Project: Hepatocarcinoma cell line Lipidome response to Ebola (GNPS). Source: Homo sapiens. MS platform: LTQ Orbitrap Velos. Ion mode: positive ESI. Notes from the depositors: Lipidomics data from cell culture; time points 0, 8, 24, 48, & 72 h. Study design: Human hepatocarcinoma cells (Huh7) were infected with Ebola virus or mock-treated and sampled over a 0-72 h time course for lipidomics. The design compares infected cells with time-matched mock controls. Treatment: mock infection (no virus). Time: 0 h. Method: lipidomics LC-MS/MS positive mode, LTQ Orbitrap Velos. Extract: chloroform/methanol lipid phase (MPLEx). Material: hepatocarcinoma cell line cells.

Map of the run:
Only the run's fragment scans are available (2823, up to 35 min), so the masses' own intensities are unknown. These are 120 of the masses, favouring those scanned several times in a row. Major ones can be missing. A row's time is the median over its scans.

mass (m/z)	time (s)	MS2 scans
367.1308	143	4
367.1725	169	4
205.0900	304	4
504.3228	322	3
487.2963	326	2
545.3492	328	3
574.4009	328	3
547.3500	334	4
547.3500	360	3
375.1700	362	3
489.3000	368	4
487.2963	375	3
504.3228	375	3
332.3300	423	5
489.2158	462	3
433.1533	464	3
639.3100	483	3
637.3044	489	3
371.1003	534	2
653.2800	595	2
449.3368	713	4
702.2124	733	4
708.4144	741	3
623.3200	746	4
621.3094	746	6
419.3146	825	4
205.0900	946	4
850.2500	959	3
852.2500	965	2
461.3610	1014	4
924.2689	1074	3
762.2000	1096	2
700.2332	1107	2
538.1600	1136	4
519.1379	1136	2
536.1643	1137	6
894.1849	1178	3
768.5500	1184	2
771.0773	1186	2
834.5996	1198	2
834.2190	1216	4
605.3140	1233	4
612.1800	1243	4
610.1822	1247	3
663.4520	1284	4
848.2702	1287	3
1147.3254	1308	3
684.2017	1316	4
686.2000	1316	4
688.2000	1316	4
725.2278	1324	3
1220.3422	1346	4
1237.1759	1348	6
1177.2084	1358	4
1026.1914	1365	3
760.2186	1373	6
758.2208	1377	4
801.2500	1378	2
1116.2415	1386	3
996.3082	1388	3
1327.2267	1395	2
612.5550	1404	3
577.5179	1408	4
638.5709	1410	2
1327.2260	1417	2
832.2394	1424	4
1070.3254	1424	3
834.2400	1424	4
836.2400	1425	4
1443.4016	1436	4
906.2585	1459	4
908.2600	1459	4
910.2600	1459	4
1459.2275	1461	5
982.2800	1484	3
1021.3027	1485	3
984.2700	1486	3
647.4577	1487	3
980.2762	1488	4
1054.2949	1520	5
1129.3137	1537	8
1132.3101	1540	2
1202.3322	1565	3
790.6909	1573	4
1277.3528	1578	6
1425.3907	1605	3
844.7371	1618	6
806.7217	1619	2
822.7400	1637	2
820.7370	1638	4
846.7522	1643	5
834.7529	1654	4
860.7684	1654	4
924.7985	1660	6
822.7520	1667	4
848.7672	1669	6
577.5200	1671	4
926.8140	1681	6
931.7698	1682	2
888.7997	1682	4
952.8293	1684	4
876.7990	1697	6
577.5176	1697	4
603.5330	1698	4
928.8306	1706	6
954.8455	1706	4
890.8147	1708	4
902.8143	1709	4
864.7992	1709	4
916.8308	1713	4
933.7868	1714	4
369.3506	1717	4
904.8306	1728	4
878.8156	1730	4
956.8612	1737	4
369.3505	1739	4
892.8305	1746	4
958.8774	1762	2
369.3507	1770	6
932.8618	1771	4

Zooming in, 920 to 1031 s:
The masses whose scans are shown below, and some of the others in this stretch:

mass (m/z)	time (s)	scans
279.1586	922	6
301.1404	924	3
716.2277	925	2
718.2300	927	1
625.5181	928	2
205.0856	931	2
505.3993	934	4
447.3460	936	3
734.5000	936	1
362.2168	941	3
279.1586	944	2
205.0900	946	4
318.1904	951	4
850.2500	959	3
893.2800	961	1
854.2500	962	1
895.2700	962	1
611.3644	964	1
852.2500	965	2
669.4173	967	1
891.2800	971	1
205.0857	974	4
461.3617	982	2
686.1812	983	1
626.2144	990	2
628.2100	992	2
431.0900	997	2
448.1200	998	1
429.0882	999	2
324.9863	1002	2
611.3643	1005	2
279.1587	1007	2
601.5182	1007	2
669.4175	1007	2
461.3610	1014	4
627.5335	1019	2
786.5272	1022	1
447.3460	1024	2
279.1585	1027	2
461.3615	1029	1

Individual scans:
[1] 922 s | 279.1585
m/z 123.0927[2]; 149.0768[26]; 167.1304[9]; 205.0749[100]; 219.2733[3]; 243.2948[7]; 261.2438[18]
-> Ion formula C16H23O4+; adduct and structure open. This scan alone may not settle the call. Much of the strong signal is not assigned to this ion.

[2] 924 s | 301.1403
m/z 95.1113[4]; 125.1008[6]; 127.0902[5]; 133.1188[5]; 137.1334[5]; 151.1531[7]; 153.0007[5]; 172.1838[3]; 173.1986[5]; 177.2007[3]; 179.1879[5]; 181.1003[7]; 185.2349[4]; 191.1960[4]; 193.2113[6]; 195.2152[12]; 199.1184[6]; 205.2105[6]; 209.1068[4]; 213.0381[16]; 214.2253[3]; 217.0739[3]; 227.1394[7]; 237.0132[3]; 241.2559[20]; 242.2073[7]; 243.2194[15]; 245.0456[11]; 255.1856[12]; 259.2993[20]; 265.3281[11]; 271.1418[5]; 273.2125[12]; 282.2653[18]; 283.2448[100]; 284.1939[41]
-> Ion formula C16H22NaO4+; adduct and structure open. This ion alone may not settle the call. Much of the strong signal is not assigned to this ion.

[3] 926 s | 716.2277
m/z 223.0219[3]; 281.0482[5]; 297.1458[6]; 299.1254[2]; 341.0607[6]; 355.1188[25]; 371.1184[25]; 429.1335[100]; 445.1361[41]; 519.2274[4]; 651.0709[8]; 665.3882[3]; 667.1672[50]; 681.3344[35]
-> Reads as siloxane background ion. This scan alone may not settle the call. Confidence 0.93.

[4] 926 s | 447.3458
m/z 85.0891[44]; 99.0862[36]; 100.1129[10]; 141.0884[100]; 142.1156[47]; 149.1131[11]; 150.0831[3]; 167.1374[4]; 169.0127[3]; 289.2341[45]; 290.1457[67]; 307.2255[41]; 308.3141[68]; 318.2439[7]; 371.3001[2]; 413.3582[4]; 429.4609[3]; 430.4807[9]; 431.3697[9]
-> Ion formula probably C28H47O4+. Much of the strong signal is not assigned to this ion.

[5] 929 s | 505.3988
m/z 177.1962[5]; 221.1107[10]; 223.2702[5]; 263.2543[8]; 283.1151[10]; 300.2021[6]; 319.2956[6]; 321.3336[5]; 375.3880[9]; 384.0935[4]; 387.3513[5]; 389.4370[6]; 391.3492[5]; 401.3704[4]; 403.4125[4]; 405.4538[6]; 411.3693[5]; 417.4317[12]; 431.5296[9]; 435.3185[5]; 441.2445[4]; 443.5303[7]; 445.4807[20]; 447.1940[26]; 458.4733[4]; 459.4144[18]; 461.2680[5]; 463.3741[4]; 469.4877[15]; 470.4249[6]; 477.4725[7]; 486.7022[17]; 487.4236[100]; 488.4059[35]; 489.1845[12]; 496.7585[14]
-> Ion formula probably C30H53N2O4+. This scan alone may not settle the call. Much of the strong signal is not assigned to this ion.

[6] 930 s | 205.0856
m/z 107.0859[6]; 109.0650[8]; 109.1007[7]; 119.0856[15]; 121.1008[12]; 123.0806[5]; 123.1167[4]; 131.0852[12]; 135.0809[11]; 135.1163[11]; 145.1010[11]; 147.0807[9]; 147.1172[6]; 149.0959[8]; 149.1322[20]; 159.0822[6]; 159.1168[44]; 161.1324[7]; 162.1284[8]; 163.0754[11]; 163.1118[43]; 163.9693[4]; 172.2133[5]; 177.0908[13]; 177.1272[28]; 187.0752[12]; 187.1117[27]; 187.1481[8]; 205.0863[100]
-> Ion formula probably C12H13O3+. This scan alone may not settle the call.

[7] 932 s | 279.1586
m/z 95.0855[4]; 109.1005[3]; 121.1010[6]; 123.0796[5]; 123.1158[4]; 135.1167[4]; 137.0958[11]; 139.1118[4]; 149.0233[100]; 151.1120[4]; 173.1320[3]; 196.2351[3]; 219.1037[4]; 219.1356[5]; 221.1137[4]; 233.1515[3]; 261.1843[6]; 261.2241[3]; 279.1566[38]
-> Ion C16H23O4+, likely [M+H]+ of C16H22O4; structure open. Confidence 0.97. Class: Benzene and substituted derivatives.
Peak assignments: 279.1566 C16H23O4+ (precursor); 151.1120 C10H15O+ loss of C6H8O3; 149.0233 C8H5O3+ loss of C8H18O; 139.1118 C9H15O+ loss of C7H8O3; 137.0958 C9H13O+ loss of C7H10O3; 123.0796 C8H11O+ loss of C8H12O3; 121.1010 C9H13+ loss of C7H10O4

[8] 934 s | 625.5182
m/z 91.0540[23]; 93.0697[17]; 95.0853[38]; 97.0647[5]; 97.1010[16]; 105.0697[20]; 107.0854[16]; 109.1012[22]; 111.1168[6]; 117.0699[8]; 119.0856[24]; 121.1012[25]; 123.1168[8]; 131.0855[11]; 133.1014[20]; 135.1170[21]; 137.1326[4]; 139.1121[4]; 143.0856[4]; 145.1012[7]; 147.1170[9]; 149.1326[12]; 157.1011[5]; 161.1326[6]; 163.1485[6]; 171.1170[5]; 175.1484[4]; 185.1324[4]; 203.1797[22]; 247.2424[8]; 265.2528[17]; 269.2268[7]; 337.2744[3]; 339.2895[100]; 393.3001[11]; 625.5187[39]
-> Ion C41H69O4+, likely [M+H-H2O]+ of C41H70O5; structure open. Confidence 0.98. Class: Glycerolipids.
Peak assignments: 625.5187 C41H69O4+ (precursor); 393.3001 C24H41O4+; 339.2895 C21H39O3+; 269.2268 C20H29+; 265.2528 C18H33O+; 247.2424 C18H31+; 203.1797 C15H23+; 185.1324 C14H17+; 175.1484 C13H19+; 171.1170 C13H15+; 163.1485 C12H19+; 161.1326 C12H17+; 157.1011 C12H13+; 149.1326 C11H17+; 147.1170 C11H15+; 145.1012 C11H13+; 143.0856 C11H11+; 135.1170 C10H15+; 133.1014 C10H13+; 131.0855 C10H11+; 123.1168 C9H15+; 121.1012 C9H13+; 119.0856 C9H11+; 117.0699 C9H9+; 111.1168 C8H15+; 109.1012 C8H13+; 107.0854 C8H11+; 105.0697 C8H9+; 97.1010 C7H13+; 97.0647 C6H9O+; 95.0853 C7H11+; 93.0697 C7H9+; 91.0540 C7H7+

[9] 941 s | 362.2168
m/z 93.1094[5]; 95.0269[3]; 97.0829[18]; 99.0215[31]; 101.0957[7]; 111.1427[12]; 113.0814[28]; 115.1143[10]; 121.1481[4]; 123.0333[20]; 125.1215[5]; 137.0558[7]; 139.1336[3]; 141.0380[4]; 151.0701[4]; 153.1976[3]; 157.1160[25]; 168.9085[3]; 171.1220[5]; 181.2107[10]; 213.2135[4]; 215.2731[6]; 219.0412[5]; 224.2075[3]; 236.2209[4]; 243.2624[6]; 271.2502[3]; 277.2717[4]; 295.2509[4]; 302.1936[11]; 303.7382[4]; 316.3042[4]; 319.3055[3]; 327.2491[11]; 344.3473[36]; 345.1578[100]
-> Ion formula C17H32NO7+; adduct and structure open. This scan alone may not settle the call. Much of the strong signal is not assigned to this ion.

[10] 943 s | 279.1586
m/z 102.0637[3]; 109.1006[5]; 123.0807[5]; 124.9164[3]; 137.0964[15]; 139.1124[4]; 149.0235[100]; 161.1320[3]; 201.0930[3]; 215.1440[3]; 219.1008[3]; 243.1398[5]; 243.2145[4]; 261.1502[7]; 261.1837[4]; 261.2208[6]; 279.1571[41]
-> Ion C16H23O4+, likely [M+H]+ of C16H22O4; structure open. Confidence 0.97. Class: Benzene and substituted derivatives.
Peak assignments: 279.1571 C16H23O4+ (precursor); 149.0235 C8H5O3+ loss of C8H18O; 139.1124 C9H15O+ loss of C7H8O3; 137.0964 C9H13O+ loss of C7H10O3; 123.0807 C8H11O+ loss of C8H12O3; 109.1006 C8H13+ loss of C8H10O4

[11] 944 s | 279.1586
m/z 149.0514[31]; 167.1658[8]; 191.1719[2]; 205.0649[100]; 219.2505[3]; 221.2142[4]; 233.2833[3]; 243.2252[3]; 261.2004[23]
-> Ion formula C16H23O4+; adduct and structure open. This scan alone may not settle the call. Much of the strong signal is not assigned to this ion.

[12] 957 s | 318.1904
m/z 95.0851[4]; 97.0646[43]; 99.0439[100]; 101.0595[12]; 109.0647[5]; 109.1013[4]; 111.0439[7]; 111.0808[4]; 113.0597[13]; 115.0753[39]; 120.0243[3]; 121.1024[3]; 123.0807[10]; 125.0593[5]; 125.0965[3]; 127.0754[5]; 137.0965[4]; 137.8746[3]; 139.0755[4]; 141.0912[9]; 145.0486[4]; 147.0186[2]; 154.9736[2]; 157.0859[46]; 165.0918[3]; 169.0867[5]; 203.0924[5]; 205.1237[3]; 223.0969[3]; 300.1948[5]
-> Ion C15H28NO6+, likely [M+NH4]+ of C15H24O6; structure open. Confidence 0.93.
Peak assignments: 169.0867 C9H13O3+ loss of C6H15NO3; 157.0859 C8H13O3+ loss of C7H15NO3; 145.0486 C6H9O4+ loss of C9H19NO2; 141.0912 C8H13O2+ loss of C7H15NO4; 127.0754 C7H11O2+ loss of C8H17NO4; 125.0593 C7H9O2+ loss of C8H19NO4; 123.0807 C8H11O+ loss of C7H17NO5; 115.0753 C6H11O2+; 113.0597 C6H9O2+; 111.0808 C7H11O+; 111.0439 C6H7O2+; 109.0647 C7H9O+; 101.0595 C5H9O2+; 99.0439 C5H7O2+; 97.0646 C6H9O+; 95.0851 C7H11+

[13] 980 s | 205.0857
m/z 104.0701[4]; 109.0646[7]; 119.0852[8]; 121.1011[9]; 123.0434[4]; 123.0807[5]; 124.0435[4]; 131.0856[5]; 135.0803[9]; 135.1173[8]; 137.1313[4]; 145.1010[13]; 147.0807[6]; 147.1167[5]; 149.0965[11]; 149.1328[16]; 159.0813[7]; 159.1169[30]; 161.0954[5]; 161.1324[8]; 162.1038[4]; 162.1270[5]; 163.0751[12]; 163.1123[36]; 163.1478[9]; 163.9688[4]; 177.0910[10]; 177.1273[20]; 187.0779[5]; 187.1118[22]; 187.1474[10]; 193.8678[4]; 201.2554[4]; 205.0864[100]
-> Ion formula probably C12H13O3+. This scan alone may not settle the call.

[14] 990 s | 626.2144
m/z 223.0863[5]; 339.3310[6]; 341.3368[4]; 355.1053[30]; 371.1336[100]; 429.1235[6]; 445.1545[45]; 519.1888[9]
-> Reads as siloxane background ion. This scan alone may not settle the call. Confidence 0.93.

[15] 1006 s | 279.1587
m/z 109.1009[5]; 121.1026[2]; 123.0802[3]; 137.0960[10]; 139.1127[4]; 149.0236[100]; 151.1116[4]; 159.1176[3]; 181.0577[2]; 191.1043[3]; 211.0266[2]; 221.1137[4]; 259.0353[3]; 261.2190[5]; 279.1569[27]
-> Ion C16H23O4+, likely [M+H]+ of C16H22O4; structure open. Confidence 0.98. Class: Benzene and substituted derivatives.
Peak assignments: 279.1569 C16H23O4+ (precursor); 151.1116 C10H15O+ loss of C6H8O3; 149.0236 C8H5O3+ loss of C8H18O; 137.0960 C9H13O+ loss of C7H10O3; 109.1009 C8H13+ loss of C8H10O4

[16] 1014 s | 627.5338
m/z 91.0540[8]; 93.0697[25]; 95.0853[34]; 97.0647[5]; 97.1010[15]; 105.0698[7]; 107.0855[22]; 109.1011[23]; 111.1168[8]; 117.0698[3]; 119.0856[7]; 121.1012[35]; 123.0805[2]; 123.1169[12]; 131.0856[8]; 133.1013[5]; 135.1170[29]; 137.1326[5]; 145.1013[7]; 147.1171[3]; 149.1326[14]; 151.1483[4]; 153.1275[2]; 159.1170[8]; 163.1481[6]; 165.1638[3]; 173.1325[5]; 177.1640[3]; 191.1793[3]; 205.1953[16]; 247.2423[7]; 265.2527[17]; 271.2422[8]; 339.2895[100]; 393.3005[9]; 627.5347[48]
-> Ion C41H71O4+, likely [M+H-H2O]+ of C41H72O5; structure open. Confidence 0.95. Class: Glycerolipids.
Peak assignments: 627.5347 C41H71O4+ (precursor); 393.3005 C24H41O4+; 339.2895 C21H39O3+; 271.2422 C20H31+; 265.2527 C18H33O+; 247.2423 C18H31+; 205.1953 C15H25+; 173.1325 C13H17+; 163.1481 C12H19+; 159.1170 C12H15+; 149.1326 C11H17+; 145.1013 C11H13+; 137.1326 C10H17+; 135.1170 C10H15+; 133.1013 C10H13+; 131.0856 C10H11+; 123.1169 C9H15+; 121.1012 C9H13+; 119.0856 C9H11+; 111.1168 C8H15+; 109.1011 C8H13+; 107.0855 C8H11+; 105.0698 C8H9+; 97.1010 C7H13+; 97.0647 C6H9O+; 95.0853 C7H11+; 93.0697 C7H9+; 91.0540 C7H7+

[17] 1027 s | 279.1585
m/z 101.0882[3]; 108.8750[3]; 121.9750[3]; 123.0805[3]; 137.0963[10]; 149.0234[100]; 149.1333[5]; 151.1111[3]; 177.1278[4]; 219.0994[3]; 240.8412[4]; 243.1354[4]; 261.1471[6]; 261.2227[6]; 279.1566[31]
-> Ion C16H23O4+, likely [M+H]+ of C16H22O4; structure open. Confidence 0.91. Class: Benzene and substituted derivatives.
Peak assignments: 279.1566 C16H23O4+ (precursor); 149.1333 C11H17+ loss of C5H6O4; 149.0234 C8H5O3+ loss of C8H18O; 137.0963 C9H13O+ loss of C7H10O3
Chance of each structure for C16H22O4 [M+H]+: Dibutyl phthalate, CCCCOC(=O)c1ccccc1C(=O)OCCCC: 0.14; Diisobutyl phthalate, CC(C)COC(=O)c1ccccc1C(=O)OCC(C)C: 0.07; Octyl hydrogen phthalate, CCCCCCCCOC(=O)c1ccccc1C(=O)O: 0.05; not listed: 0.74

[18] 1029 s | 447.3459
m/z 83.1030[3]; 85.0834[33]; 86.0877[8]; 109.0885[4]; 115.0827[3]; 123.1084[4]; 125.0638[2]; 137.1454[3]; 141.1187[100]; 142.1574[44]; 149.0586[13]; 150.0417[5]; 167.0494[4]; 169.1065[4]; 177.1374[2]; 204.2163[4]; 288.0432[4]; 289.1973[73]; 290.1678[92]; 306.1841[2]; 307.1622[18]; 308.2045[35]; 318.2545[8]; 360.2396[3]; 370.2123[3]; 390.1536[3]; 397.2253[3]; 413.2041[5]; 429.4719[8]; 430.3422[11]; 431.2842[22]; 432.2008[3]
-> Ion formula probably C28H47O4+. This scan alone may not settle the call. Much of the strong signal is not assigned to this ion.

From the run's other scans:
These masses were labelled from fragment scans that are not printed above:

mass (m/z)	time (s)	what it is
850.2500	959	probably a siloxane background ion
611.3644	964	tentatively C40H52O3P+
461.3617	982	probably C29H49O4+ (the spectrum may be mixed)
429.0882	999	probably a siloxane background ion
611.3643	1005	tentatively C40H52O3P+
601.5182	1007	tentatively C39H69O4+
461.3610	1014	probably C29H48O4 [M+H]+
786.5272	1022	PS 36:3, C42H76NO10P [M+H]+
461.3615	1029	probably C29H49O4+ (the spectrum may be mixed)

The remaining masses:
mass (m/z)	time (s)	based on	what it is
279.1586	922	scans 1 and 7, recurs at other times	probably C16H22O4 [M+H]+ (perhaps background, or a peak's tail)
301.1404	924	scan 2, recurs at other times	probably C16H22NaO4+ (the spectrum may be mixed) (perhaps background, or a peak's tail)
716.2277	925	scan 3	probably a siloxane background ion
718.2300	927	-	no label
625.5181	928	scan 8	probably C41H70O5 [M+H-H2O]+
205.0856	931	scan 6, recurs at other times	tentatively C12H13O3+ (perhaps background, or a peak's tail)
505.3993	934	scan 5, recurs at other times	tentatively C30H53N2O4+ (the spectrum may be mixed) (perhaps background, or a peak's tail)
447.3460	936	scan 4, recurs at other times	tentatively C28H47O4+ (the spectrum may be mixed) (perhaps background, or a peak's tail)
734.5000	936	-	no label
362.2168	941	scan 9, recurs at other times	probably C17H32NO7+ (the spectrum may be mixed) (perhaps background, or a peak's tail)
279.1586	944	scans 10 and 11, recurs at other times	probably C16H22O4 [M+H]+ (perhaps background, or a peak's tail)
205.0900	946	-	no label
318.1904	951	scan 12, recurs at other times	probably C15H24O6 [M+NH4]+ (perhaps background, or a peak's tail)
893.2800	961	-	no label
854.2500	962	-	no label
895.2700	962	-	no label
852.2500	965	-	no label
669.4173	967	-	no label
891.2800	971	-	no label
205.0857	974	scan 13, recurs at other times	tentatively C12H13O3+ (perhaps background, or a peak's tail)
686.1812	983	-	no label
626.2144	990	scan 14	probably a siloxane background ion
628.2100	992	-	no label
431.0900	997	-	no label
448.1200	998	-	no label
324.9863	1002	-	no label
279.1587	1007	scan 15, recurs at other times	probably C16H22O4 [M+H]+ (perhaps background, or a peak's tail)
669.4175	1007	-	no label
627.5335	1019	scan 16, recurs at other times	probably C41H72O5 [M+H-H2O]+ (perhaps background, or a peak's tail)
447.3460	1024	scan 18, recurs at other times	tentatively C28H47O4+ (the spectrum may be mixed) (perhaps background, or a peak's tail)
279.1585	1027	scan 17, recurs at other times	probably C16H22O4 [M+H]+ (perhaps background, or a peak's tail)